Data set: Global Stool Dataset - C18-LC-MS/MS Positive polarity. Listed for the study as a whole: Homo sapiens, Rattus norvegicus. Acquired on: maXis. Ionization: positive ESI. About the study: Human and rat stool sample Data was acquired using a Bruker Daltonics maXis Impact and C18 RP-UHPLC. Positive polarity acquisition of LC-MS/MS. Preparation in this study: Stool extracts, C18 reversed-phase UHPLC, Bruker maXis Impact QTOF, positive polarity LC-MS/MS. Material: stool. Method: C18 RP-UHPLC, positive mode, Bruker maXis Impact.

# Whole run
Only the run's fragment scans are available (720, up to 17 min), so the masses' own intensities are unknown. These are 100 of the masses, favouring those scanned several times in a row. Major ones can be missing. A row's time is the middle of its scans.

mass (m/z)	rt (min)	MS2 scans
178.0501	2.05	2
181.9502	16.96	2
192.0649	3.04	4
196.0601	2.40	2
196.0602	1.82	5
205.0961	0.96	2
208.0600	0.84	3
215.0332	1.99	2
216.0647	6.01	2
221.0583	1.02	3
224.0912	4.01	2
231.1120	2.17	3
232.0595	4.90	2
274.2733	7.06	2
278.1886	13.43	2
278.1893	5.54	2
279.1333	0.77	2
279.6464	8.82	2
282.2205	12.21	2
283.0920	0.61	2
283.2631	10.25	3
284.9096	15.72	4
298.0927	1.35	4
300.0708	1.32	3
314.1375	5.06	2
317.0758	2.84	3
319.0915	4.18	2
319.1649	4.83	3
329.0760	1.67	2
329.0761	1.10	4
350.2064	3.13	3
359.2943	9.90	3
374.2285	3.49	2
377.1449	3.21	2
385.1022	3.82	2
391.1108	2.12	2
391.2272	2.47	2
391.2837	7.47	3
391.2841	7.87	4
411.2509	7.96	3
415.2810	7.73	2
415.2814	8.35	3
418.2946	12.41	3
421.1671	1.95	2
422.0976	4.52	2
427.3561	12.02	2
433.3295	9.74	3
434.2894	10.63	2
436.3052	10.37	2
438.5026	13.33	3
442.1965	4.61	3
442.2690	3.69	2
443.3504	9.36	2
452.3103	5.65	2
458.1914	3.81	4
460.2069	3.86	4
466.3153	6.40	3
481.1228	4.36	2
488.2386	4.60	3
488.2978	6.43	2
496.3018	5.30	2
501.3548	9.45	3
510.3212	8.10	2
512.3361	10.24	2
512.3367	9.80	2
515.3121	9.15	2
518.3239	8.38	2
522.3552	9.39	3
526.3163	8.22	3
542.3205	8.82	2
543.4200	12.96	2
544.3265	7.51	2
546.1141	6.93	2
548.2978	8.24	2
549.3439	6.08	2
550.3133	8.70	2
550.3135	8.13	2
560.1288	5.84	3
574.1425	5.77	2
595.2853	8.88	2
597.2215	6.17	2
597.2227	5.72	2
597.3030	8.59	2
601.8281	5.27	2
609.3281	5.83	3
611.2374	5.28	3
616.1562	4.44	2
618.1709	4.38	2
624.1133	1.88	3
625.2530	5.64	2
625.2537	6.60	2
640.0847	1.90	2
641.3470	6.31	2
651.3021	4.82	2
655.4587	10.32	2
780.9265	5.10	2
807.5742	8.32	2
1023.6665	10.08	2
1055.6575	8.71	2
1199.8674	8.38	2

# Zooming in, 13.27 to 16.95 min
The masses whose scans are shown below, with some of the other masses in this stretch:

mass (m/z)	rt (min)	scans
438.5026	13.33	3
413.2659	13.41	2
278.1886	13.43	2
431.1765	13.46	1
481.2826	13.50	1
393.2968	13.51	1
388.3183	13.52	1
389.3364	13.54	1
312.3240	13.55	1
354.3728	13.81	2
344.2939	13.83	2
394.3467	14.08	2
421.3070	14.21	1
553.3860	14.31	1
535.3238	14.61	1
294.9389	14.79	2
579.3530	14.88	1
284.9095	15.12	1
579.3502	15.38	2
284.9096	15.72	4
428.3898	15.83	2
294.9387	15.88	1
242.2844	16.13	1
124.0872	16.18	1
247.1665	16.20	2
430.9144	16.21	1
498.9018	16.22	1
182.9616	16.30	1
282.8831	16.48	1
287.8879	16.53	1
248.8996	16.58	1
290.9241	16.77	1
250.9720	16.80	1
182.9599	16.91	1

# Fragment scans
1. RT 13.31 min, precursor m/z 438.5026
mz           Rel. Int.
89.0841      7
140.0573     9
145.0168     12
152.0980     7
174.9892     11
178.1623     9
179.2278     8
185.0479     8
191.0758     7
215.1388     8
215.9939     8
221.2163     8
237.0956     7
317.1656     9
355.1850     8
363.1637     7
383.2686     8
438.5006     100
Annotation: Tentative composition C30H64N+. A better scan would help confirm this.

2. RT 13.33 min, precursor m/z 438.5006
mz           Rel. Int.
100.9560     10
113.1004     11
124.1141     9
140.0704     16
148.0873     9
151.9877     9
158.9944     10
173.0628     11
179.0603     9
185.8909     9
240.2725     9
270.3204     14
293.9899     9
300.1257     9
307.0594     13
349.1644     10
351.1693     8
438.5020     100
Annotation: Tentative composition C30H64N+. A better scan would help confirm this.

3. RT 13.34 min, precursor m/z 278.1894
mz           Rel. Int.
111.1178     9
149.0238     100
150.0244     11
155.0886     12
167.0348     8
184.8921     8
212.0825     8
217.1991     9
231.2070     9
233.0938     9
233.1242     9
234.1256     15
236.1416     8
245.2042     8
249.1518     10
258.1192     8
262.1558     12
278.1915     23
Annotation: Tentative composition C20H24N+. Some main peaks are unassigned, so the spectrum may be mixed.

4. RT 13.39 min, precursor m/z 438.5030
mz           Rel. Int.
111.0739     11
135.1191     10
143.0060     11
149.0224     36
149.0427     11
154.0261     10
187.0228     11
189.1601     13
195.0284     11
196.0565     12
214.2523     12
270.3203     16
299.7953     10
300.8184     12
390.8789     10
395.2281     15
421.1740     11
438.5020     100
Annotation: Tentative composition C30H64N+. Some main peaks are unassigned, so the spectrum may be mixed.

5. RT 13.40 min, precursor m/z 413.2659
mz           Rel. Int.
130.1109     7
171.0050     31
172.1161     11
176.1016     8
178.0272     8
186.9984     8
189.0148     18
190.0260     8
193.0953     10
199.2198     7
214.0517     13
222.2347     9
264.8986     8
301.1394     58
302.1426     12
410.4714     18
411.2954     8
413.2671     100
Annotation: Ion C24H38NaO4+, likely [M+Na]+ of C24H38O4; structure open.

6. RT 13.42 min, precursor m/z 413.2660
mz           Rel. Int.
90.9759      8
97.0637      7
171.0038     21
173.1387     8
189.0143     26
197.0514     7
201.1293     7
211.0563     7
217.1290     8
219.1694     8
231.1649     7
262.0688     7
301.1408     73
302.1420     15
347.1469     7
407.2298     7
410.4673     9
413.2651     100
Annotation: [M+Na]+ of C24H38O4; a weak lead is Diisooctyl phthalate, CC(C)CCCCCOC(=O)c1ccccc1C(=O)OCCCCCC(C)C or something close to it. Class: Benzene and substituted derivatives.
Peak formulas, by exact mass: 97.0637 C6H9O+; 189.0143 C8H6NaO4+; 301.1408 C16H22NaO4+; 413.2651 precursor

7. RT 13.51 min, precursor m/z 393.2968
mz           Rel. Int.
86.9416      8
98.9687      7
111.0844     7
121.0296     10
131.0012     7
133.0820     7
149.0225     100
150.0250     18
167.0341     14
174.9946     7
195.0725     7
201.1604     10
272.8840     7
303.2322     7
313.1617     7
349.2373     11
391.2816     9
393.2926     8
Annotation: Tentative composition C22H42NaO4+.

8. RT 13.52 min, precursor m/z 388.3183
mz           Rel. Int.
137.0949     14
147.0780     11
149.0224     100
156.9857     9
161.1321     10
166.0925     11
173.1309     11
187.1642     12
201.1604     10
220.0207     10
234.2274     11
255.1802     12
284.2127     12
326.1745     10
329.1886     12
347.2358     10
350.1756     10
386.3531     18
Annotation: Tentative composition C25H42NO2+. A better scan would help confirm this. Some main peaks are unassigned, so the spectrum may be mixed.

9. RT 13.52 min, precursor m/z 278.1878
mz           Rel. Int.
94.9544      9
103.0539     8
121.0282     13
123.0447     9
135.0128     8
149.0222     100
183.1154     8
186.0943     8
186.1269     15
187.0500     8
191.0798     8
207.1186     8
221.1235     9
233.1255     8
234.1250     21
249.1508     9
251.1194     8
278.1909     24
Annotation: Tentative composition C20H24N+. A better scan would help confirm this. Some main peaks are unassigned, so the spectrum may be mixed.

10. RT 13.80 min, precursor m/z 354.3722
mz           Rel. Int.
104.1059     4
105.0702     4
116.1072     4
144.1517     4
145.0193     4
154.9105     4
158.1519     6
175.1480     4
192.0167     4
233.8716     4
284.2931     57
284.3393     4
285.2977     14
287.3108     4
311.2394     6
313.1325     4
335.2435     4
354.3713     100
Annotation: [M+H]+ of C23H47NO; a weak lead is N-undecyldodecanamide, CCCCCCCCCCCNC(=O)CCCCCCCCCCC or something close to it.
Peak formulas, by exact mass: 104.1059 C5H14NO+; 116.1072 C6H14NO+; 284.2931 C18H38NO+; 354.3713 precursor

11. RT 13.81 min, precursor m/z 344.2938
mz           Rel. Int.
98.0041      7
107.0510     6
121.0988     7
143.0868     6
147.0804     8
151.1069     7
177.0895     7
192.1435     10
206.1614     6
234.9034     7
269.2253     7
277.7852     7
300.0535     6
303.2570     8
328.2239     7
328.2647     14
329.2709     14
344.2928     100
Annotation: Tentative composition C23H38NO+. A better scan would help confirm this.

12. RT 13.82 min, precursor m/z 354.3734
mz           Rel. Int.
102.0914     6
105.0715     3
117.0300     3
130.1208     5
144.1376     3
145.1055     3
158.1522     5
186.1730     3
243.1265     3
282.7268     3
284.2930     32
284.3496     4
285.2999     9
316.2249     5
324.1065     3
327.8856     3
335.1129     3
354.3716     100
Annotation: [M+H]+ of C23H47NO; a weak lead is N-undecyldodecanamide, CCCCCCCCCCCNC(=O)CCCCCCCCCCC or something close to it.
Peak formulas, by exact mass: 102.0914 C5H12NO+; 144.1376 C8H18NO+; 158.1522 C9H20NO+; 284.2930 C18H38NO+; 354.3716 precursor

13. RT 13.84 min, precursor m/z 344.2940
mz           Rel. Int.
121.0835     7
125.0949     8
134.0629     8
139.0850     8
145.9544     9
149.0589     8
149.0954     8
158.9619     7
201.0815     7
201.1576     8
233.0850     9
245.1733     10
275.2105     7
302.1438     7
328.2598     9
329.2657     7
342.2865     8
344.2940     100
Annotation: Tentative composition C23H38NO+. A better scan would help confirm this.

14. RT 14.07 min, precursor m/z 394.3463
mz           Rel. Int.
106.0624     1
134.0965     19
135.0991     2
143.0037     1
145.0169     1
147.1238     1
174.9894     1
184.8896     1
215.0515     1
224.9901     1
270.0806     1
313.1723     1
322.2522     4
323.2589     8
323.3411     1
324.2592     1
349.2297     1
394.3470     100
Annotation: Ion C28H44N+, likely [M+H]+ of C28H43N; structure open. A better scan would help confirm this.
Peak formulas, by exact mass: 134.0965 C9H12N+; 322.2522 C23H32N+; 323.2589 C23H33N+•

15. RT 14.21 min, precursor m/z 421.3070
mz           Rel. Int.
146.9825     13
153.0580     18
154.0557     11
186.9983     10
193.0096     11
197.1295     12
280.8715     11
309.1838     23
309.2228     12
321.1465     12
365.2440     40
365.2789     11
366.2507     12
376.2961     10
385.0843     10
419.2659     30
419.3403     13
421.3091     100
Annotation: Tentative composition C29H41O2+. The call may need more than this one scan.

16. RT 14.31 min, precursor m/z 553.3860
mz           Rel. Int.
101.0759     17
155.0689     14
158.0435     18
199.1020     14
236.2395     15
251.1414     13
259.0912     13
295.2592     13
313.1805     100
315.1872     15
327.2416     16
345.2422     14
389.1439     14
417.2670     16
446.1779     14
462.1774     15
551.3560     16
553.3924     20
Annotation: [M+Na]+ of C33H54O5; a weak lead is vitamin e succinate, Cc1c(C)c2c(c(C)c1OC(=O)CCC(=O)O)CCC(C)(CCCC(C)CCCC(C)CCCC(C)C)O2 or something close to it. Some main peaks are unassigned, so the spectrum may be mixed.

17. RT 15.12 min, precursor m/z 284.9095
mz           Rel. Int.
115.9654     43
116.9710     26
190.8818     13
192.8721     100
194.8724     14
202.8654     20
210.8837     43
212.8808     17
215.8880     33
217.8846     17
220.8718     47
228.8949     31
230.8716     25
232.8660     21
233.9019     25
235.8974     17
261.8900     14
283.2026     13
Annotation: Likely inorganic or metal-containing ion. A better scan would help confirm this.

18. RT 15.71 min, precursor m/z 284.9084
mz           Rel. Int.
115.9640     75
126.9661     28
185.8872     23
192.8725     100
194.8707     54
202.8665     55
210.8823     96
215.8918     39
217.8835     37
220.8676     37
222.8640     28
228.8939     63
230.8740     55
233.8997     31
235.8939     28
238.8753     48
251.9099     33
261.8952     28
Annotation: Likely inorganic or metal-containing ion.

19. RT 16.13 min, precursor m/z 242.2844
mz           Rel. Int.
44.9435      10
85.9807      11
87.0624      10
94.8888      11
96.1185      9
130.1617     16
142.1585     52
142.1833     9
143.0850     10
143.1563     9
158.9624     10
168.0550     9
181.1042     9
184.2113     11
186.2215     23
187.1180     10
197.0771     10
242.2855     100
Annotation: Losses from the precursor: C4H8 to 186.2215. Low-mass fragments fit 142.1585 C9H20N+.

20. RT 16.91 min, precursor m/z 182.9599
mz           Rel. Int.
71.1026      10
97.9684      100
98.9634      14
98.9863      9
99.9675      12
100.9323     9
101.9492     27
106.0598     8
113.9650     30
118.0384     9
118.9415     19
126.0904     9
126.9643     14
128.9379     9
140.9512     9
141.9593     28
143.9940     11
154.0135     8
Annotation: Likely inorganic or metal-containing ion.

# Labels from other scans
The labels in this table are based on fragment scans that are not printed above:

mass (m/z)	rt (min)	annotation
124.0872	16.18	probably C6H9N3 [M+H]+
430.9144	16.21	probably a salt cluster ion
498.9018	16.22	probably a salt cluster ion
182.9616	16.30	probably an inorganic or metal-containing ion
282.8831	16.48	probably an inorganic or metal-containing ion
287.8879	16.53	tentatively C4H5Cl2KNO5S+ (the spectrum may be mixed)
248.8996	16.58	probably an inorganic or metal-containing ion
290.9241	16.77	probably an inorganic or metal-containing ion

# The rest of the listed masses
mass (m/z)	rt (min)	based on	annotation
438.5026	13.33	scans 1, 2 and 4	tentatively C30H64N+
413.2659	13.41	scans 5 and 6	tentatively Diisooctyl phthalate or an isomer, C24H38O4 [M+Na]+, usually a lab contaminant
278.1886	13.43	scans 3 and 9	tentatively C20H24N+ (the spectrum may be mixed)
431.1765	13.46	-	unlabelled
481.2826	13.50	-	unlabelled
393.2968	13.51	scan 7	tentatively C22H42NaO4+
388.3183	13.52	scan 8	tentatively C25H42NO2+ (the spectrum may be mixed)
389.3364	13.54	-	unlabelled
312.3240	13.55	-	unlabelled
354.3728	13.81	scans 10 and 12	tentatively N-undecyldodecanamide or an isomer, C23H47NO [M+H]+
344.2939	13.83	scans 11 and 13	tentatively C23H38NO+
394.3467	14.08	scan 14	probably C28H43N [M+H]+
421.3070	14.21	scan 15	tentatively C29H41O2+
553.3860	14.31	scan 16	tentatively vitamin e succinate or an isomer, C33H54O5 [M+Na]+ (the spectrum may be mixed)
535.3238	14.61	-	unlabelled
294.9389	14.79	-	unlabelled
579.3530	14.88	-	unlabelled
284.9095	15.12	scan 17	probably an inorganic or metal-containing ion
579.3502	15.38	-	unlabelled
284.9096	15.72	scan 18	probably an inorganic or metal-containing ion
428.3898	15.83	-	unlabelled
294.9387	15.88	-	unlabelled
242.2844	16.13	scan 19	unlabelled
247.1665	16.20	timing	probably [2M+H]+ of the molecule that gives 124.0872 (C6H9N3)
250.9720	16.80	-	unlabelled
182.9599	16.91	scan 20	probably an inorganic or metal-containing ion

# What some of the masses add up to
- At 16.18 min, 2 masses probably come from one molecule, C6H9N3: 124.0872 [M+H]+ and 247.1665 [2M+H]+.